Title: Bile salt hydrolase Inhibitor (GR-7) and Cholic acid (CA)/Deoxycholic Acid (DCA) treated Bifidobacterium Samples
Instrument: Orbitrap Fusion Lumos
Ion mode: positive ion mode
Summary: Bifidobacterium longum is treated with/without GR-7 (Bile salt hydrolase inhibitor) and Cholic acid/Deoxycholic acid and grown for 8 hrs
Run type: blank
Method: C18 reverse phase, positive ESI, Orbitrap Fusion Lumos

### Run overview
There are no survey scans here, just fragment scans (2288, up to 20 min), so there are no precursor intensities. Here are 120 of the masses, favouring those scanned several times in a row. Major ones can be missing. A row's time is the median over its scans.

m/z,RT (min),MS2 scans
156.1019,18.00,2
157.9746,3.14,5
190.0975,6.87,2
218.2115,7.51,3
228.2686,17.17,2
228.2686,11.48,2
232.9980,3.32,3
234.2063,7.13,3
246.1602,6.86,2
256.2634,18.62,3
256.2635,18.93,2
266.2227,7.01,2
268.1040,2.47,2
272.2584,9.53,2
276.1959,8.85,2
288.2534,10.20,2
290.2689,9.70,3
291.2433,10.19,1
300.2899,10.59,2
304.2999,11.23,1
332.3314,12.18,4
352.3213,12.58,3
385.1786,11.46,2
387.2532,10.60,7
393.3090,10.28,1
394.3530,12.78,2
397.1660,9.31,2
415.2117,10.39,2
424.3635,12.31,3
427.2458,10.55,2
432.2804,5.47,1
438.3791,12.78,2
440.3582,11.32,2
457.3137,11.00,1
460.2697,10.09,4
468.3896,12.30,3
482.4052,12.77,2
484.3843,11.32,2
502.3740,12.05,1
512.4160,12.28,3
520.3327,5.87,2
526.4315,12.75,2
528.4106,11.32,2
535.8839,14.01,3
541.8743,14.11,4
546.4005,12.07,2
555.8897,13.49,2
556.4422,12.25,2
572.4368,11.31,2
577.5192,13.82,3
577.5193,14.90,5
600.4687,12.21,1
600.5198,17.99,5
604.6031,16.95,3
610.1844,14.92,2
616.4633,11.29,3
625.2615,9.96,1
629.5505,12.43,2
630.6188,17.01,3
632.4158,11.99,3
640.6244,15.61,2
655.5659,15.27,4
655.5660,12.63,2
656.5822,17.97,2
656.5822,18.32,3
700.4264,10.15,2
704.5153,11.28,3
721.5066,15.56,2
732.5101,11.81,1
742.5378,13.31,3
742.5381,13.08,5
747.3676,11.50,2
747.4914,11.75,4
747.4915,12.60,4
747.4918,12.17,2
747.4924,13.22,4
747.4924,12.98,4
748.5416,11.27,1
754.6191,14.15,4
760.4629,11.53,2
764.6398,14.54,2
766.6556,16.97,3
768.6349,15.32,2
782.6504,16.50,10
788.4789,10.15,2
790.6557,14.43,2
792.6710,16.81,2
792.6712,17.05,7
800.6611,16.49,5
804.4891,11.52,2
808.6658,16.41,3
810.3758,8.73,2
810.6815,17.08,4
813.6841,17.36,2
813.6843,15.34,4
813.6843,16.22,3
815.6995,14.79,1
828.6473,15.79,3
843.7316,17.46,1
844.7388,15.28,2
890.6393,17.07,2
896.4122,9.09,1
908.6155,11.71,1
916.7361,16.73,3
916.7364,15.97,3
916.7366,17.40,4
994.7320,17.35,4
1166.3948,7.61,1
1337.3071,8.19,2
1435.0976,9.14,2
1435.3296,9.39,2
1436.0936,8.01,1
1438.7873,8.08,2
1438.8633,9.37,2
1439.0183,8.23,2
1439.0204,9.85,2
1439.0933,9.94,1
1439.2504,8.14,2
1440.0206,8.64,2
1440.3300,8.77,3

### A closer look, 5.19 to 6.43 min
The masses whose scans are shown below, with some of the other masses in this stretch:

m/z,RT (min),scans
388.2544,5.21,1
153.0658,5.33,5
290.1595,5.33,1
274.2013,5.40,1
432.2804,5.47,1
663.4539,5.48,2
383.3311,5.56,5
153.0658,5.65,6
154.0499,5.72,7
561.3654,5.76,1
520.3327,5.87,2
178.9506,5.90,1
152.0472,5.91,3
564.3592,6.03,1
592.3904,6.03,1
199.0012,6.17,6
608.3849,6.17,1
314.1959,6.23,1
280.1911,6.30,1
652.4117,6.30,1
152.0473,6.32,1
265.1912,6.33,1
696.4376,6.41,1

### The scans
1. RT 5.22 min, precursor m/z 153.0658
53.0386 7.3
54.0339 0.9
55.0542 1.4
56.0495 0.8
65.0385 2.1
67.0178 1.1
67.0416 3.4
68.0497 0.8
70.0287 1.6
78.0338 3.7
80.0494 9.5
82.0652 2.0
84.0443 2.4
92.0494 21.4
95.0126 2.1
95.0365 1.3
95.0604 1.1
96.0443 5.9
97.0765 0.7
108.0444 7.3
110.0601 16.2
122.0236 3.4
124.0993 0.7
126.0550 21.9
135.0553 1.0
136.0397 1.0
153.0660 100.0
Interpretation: [M+H]+ of C7H8N2O2: N1-Methyl-2-pyridone-5-carboxamide, Cn1cc(C(N)=O)ccc1=O, or an isomer much like it. Class: Pyridines and derivatives.
Fragment ions:
m/z 153.0660 C7H9N2O2+ (precursor)
m/z 136.0397 C7H6NO2+ (NH3 lost)
m/z 135.0553 C7H7N2O+ (H2O lost)
m/z 126.0550 C6H8NO2+ (HCN lost)
m/z 122.0236 C6H4NO2+ (CH5N lost)
m/z 110.0601 C6H8NO+ (HNCO lost)
m/z 108.0444 C6H6NO+ (CH3NO lost)
m/z 96.0443 C5H6NO+ (C2H3NO lost)
m/z 95.0604 C5H7N2+ (C2H2O2 lost)
m/z 95.0126 C5H3O2+ (C2H6N2 lost)
m/z 92.0494 C6H6N+ (CH3NO2 lost)
m/z 84.0443 C4H6NO+ (C3H3NO lost)
m/z 82.0652 C5H8N+ (C2HNO2 lost)
m/z 80.0494 C5H6N+ (C2H3NO2 lost)
m/z 78.0338 C5H4N+ (C2H5NO2 lost)
m/z 70.0287 C3H4NO+ (C4H5NO lost)
m/z 67.0178 C4H3O+ (C3H6N2O lost)
m/z 65.0385 C5H5+ (C2H4N2O2 lost)
m/z 55.0542 C4H7+ (C3H2N2O2 lost)
m/z 53.0386 C4H5+
Structure candidates for C7H8N2O2 [M+H]+, most likely first:
48% N1-Methyl-2-pyridone-5-carboxamide, Cn1cc(C(N)=O)ccc1=O
52% none of these

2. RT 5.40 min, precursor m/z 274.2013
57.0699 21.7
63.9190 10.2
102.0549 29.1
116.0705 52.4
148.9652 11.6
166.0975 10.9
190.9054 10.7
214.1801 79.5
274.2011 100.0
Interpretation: Ion C14H28NO4+, likely [M+H]+ of C14H27NO4; structure open. Class: Carboxylic acids and derivatives.
Fragment ions:
m/z 274.2011 C14H28NO4+ (precursor)
m/z 214.1801 C12H24NO2+ (C2H4O2 lost)
m/z 116.0705 C5H10NO2+
m/z 102.0549 C4H8NO2+
m/z 57.0699 C4H9+

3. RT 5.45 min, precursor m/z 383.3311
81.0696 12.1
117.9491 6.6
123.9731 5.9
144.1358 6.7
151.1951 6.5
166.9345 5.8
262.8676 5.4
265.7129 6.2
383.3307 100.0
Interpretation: The ion is C27H43O+. This scan alone may not settle the call.

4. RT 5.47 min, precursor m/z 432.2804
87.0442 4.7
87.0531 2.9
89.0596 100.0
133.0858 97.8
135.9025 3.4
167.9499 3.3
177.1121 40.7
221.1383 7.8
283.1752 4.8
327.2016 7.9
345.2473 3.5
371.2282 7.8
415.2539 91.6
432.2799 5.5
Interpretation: [M+NH4]+ of C18H38O10, probably Nonaethylene glycol, OCCOCCOCCOCCOCCOCCOCCOCCOCCO. Class: Organooxygen compounds.
Fragment ions:
m/z 432.2799 C18H42NO10+ (precursor)
m/z 415.2539 C18H39O10+ (NH3 lost)
m/z 371.2282 C16H35O9+ (C2H7NO lost)
m/z 327.2016 C14H31O8+
m/z 283.1752 C12H27O7+
m/z 221.1383 C10H21O5+
m/z 177.1121 C8H17O4+
m/z 133.0858 C6H13O3+
m/z 89.0596 C4H9O2+
m/z 87.0442 C4H7O2+
Structure candidates for C18H38O10 [M+NH4]+, most likely first:
87% Nonaethylene glycol, OCCOCCOCCOCCOCCOCCOCCOCCOCCO
13% none of these

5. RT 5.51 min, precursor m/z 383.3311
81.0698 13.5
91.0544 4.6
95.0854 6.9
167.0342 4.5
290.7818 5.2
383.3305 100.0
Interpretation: The ion is C27H43O+.
Fragment ions:
m/z 383.3305 C27H43O+ (precursor)
m/z 95.0854 C7H11+
m/z 91.0544 C7H7+
m/z 81.0698 C6H9+
Structure candidates for C27H42O [M+H]+, most likely first:
37% 3,5-cholestadien-7-one, CC(C)CCCC(C)C1CCC2C3C(=O)C=C4C=CCCC4(C)C3CCC12C
15% CC(C)CCCC(C)C1CCC2C3C(C=O)=C4C=CCCC4(C)C3CCC12C
7% CC(C=O)CCCC(C)C1CCC2C3C=CC4=CCCCC4(C)C3CCC12C
41% none of these

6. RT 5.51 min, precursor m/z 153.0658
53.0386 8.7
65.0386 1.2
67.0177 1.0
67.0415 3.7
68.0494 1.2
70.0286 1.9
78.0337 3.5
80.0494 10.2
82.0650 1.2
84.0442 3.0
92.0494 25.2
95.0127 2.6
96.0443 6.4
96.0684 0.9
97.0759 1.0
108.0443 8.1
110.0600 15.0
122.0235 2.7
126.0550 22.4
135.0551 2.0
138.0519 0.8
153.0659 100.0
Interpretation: Tentative: N1-Methyl-2-pyridone-5-carboxamide (C7H8N2O2, [M+H]+), Cn1cc(C(=N)O)ccc1=O, or a close isomer. (Pyridines and derivatives).
Fragment ions:
m/z 153.0659 C7H9N2O2+ (precursor)
m/z 135.0551 C7H7N2O+ (H2O lost)
m/z 122.0235 C6H4NO2+ (CH5N lost)
m/z 110.0600 C6H8NO+ (HNCO lost)
m/z 108.0443 C6H6NO+ (CH3NO lost)
m/z 92.0494 C6H6N+ (CH3NO2 lost)
m/z 84.0442 C4H6NO+ (C3H3NO lost)
m/z 82.0650 C5H8N+ (C2HNO2 lost)
m/z 80.0494 C5H6N+ (C2H3NO2 lost)
m/z 78.0337 C5H4N+ (C2H5NO2 lost)
m/z 70.0286 C3H4NO+ (C4H5NO lost)
m/z 68.0494 C4H6N+ (C3H3NO2 lost)
m/z 65.0386 C5H5+ (C2H4N2O2 lost)
m/z 53.0386 C4H5+

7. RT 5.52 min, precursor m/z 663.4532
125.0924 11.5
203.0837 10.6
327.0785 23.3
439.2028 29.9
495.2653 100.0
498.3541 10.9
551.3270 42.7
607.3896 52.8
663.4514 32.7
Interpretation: Likely Tris(2,4-di-tert-butylphenyl)phosphate, CC(C)(C)c1ccc(OP(=O)(Oc2ccc(C(C)(C)C)cc2C(C)(C)C)Oc2ccc(C(C)(C)C)cc2C(C)(C)C)c(C(C)(C)C)c1 or a close isomer (C42H63O4P, [M+H]+). Class: Organic phosphoric acids and derivatives.
Fragment ions:
m/z 663.4514 C42H64O4P+ (precursor)
m/z 607.3896 C38H56O4P+ (C4H8 lost)
m/z 551.3270 C34H48O4P+
m/z 495.2653 C30H40O4P+
m/z 439.2028 C26H32O4P+
m/z 327.0785 C18H16O4P+
m/z 203.0837 C9H16O3P+
Structure candidates for C42H63O4P [M+H]+, most likely first:
39% Tris(2,4-di-tert-butylphenyl)phosphate, CC(C)(C)c1ccc(OP(=O)(Oc2ccc(C(C)(C)C)cc2C(C)(C)C)Oc2ccc(C(C)(C)C)cc2C(C)(C)C)c(C(C)(C)C)c1
4% tris(3,5-ditert-butylphenyl) phosphate, CC(C)(C)c1cc(OP(=O)(Oc2cc(C(C)(C)C)cc(C(C)(C)C)c2)Oc2cc(C(C)(C)C)cc(C(C)(C)C)c2)cc(C(C)(C)C)c1
57% none of these

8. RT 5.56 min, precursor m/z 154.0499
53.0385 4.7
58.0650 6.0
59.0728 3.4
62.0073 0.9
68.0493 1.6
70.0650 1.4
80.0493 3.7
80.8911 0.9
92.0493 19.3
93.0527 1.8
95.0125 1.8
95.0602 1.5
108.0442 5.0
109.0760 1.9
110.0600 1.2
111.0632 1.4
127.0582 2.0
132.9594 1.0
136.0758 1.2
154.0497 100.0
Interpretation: Ion C7H8NO3+, likely [M+H]+ of C7H7NO3; structure open.
Fragment ions:
m/z 154.0497 C7H8NO3+ (precursor)
m/z 110.0600 C6H8NO+ (CO2 lost)
m/z 108.0442 C6H6NO+ (CH2O2 lost)
m/z 95.0125 C5H3O2+ (C2H5NO lost)
m/z 92.0493 C6H6N+ (CH2O3 lost)
m/z 80.0493 C5H6N+ (C2H2O3 lost)
m/z 70.0650 C4H8N+ (C3O3 lost)
m/z 68.0493 C4H6N+ (C3H2O3 lost)
m/z 53.0385 C4H5+

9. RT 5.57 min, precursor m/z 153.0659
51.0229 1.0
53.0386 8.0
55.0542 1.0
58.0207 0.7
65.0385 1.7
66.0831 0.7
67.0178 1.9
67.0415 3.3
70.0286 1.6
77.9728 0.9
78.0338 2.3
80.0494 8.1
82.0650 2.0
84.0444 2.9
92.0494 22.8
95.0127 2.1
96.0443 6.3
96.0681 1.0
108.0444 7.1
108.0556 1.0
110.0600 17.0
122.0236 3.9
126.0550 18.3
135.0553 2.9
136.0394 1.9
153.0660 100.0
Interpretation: [M+H]+ of C7H8N2O2. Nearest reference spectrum N1-Methyl-2-pyridone-5-carboxamide, Cn1cc(C(=N)O)ccc1=O; the fit is partial, so an isomer is as likely. Class: Pyridines and derivatives.
Fragment ions:
m/z 153.0660 C7H9N2O2+ (precursor)
m/z 136.0394 C7H6NO2+ (NH3 lost)
m/z 135.0553 C7H7N2O+ (H2O lost)
m/z 122.0236 C6H4NO2+ (CH5N lost)
m/z 110.0600 C6H8NO+ (HNCO lost)
m/z 108.0444 C6H6NO+ (CH3NO lost)
m/z 92.0494 C6H6N+ (CH3NO2 lost)
m/z 84.0444 C4H6NO+ (C3H3NO lost)
m/z 82.0650 C5H8N+ (C2HNO2 lost)
m/z 80.0494 C5H6N+ (C2H3NO2 lost)
m/z 78.0338 C5H4N+ (C2H5NO2 lost)
m/z 70.0286 C3H4NO+ (C4H5NO lost)
m/z 65.0385 C5H5+ (C2H4N2O2 lost)
m/z 55.0542 C4H7+ (C3H2N2O2 lost)
m/z 53.0386 C4H5+
m/z 51.0229 C4H3+

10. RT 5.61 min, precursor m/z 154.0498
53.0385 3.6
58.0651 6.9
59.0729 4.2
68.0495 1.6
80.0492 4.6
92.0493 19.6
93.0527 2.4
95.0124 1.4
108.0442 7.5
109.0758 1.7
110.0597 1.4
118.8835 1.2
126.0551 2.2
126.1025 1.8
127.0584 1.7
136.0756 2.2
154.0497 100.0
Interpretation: Ion C7H8NO3+, likely [M+H]+ of C7H7NO3; structure open.
Fragment ions:
m/z 154.0497 C7H8NO3+ (precursor)
m/z 126.0551 C6H8NO2+ (CO lost)
m/z 110.0597 C6H8NO+ (CO2 lost)
m/z 108.0442 C6H6NO+ (CH2O2 lost)
m/z 95.0124 C5H3O2+ (C2H5NO lost)
m/z 92.0493 C6H6N+ (CH2O3 lost)
m/z 80.0492 C5H6N+ (C2H2O3 lost)
m/z 68.0495 C4H6N+ (C3H2O3 lost)
m/z 53.0385 C4H5+

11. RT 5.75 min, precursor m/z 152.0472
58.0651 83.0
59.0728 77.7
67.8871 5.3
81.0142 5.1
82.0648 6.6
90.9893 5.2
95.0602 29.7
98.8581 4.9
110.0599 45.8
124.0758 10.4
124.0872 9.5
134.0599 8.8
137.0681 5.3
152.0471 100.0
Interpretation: Small ions: 58.0651 C3H8N+.

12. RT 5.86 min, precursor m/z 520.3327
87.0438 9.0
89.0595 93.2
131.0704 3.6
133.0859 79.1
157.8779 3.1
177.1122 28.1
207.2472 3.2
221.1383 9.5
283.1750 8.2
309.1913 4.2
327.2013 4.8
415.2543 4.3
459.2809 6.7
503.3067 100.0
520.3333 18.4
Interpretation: Level 3: C22H46O12 | [M+NH4]+ | undecaethylene glycol or isomer | O(CCOCCOCCO)CCOCCOCCOCCOCCOCCOCCOCCO. Class: Organic oxygen compounds / Organooxygen compounds.
Fragment ions:
m/z 520.3333 C22H50NO12+ (precursor)
m/z 503.3067 C22H47O12+ (NH3 lost)
m/z 221.1383 C10H21O5+
m/z 177.1122 C8H17O4+
m/z 133.0859 C6H13O3+
m/z 131.0704 C6H11O3+
m/z 89.0595 C4H9O2+
m/z 87.0438 C4H7O2+

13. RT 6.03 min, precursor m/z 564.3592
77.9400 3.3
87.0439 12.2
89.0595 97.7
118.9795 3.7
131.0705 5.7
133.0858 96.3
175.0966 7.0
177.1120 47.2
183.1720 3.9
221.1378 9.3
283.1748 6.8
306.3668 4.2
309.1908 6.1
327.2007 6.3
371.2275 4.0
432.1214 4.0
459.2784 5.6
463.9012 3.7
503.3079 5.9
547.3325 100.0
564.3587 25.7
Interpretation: Formula C24H50O13, ion [M+NH4]+. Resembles dodecaethylene glycol (OCCOCCOCCOCCOCCOCCOCCOCCOCCOCCOCCOCCO) but not peak for peak; possibly an isomer. Belongs to Organooxygen compounds.
Fragment ions:
m/z 564.3587 C24H54NO13+ (precursor)
m/z 547.3325 C24H51O13+ (NH3 lost)
m/z 309.1908 C14H29O7+
m/z 221.1378 C10H21O5+
m/z 177.1120 C8H17O4+
m/z 175.0966 C8H15O4+
m/z 133.0858 C6H13O3+
m/z 131.0705 C6H11O3+
m/z 89.0595 C4H9O2+
m/z 87.0439 C4H7O2+

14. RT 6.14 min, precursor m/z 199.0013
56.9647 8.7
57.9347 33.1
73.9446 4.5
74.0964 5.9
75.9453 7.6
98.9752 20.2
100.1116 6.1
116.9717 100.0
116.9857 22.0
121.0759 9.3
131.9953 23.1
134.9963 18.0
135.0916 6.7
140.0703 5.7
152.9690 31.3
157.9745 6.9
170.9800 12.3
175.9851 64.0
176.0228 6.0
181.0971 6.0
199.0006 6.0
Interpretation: Reads as inorganic or metal-containing ion.

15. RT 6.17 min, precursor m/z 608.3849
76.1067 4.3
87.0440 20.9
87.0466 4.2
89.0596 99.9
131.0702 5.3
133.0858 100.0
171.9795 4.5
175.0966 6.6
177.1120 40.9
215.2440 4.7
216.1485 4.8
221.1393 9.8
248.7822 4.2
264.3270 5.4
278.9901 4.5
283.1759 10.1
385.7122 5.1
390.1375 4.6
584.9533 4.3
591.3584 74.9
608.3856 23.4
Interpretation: Level 3: C26H54O14 | [M+NH4]+ | HO-PEG13-OH or isomer | OCCOCCOCCOCCOCCOCCOCCOCCOCCOCCOCCOCCOCCO.
Fragment ions:
m/z 608.3856 C26H58NO14+ (precursor)
m/z 177.1120 C8H17O4+
m/z 133.0858 C6H13O3+
m/z 89.0596 C4H9O2+
m/z 87.0440 C4H7O2+

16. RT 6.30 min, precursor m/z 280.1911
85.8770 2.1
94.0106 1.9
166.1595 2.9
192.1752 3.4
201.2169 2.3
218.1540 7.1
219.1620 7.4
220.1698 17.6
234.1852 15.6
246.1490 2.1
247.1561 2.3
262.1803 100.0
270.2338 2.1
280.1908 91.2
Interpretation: Ion C16H26NO3+, likely [M+H]+ of C16H25NO3; structure open.
Fragment ions:
m/z 280.1908 C16H26NO3+ (precursor)
m/z 262.1803 C16H24NO2+ (H2O lost)
m/z 234.1852 C15H24NO+ (CH2O2 lost)
m/z 220.1698 C14H22NO+ (C2H4O2 lost)
m/z 218.1540 C14H20NO+ (C2H6O2 lost)

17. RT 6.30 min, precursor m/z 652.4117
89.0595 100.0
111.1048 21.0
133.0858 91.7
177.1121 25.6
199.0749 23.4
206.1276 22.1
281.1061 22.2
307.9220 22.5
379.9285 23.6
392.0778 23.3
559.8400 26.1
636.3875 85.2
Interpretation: Best ion formula, uncertain: C28H62NO15+. Class: Organooxygen compounds.
Fragment ions:
m/z 199.0749 C13H11O2+
m/z 177.1121 C8H17O4+
m/z 133.0858 C6H13O3+
m/z 89.0595 C4H9O2+

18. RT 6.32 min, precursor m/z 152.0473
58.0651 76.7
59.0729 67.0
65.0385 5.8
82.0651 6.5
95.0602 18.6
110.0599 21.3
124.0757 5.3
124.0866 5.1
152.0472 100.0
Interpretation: Small ions: 58.0651 C3H8N+. Formula candidates: C4H11NO3P+, score 0.11.

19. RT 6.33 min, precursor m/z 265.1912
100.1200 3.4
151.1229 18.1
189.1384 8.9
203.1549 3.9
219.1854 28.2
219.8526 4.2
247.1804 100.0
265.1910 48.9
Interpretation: The ion is C15H25N2O2+.
Fragment ions:
m/z 265.1910 C15H25N2O2+ (precursor)
m/z 247.1804 C15H23N2O+ (H2O lost)
m/z 219.1854 C14H23N2+ (CH2O2 lost)
m/z 189.1384 C12H17N2+ (C3H8O2 lost)
m/z 151.1229 C9H15N2+

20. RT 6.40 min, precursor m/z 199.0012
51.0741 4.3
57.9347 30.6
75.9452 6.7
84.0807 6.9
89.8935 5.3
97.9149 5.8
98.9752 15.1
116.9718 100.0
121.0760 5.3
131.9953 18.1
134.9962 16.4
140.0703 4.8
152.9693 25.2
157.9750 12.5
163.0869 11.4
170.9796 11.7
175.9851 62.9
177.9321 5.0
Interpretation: Reads as inorganic or metal-containing ion.

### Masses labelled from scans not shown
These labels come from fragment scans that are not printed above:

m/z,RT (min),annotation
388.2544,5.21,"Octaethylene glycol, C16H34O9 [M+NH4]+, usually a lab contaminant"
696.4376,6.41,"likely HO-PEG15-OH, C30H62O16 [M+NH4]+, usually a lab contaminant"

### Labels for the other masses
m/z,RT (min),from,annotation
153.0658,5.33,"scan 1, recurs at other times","N1-Methyl-2-pyridone-5-carboxamide or an isomer, C7H8N2O2 [M+H]+ (perhaps background, or a peak's tail)"
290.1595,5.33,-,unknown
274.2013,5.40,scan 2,probably C14H27NO4 [M+H]+
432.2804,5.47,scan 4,"likely Nonaethylene glycol, C18H38O10 [M+NH4]+, usually a lab contaminant"
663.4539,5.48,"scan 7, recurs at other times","likely Tris(2,4-di-tert-butylphenyl)phosphate or an isomer, C42H63O4P [M+H]+, usually a lab contaminant (perhaps background, or a peak's tail)"
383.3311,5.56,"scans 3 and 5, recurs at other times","probably C27H43O+ (perhaps background, or a peak's tail)"
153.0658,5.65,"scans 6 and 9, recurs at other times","tentatively N1-Methyl-2-pyridone-5-carboxamide or an isomer, C7H8N2O2 [M+H]+ (perhaps background, or a peak's tail)"
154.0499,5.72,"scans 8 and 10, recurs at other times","probably C7H7NO3 [M+H]+ (perhaps background, or a peak's tail)"
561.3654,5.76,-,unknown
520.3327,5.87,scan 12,"tentatively undecaethylene glycol or an isomer, C22H46O12 [M+NH4]+, usually a lab contaminant"
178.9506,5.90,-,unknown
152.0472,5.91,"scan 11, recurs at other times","unknown (perhaps background, or a peak's tail)"
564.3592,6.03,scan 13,"tentatively dodecaethylene glycol or an isomer, C24H50O13 [M+NH4]+, usually a lab contaminant"
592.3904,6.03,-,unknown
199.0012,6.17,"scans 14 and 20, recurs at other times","probably an inorganic or metal-containing ion (perhaps background, or a peak's tail)"
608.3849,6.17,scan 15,"tentatively HO-PEG13-OH or an isomer, C26H54O14 [M+NH4]+, usually a lab contaminant"
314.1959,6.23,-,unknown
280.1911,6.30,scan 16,probably C16H25NO3 [M+H]+
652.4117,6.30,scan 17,"tentatively C28H62NO15+, in a PEG-type series, so probably a contaminant"
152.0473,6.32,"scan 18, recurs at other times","unknown (perhaps background, or a peak's tail)"
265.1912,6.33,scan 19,C15H25N2O2+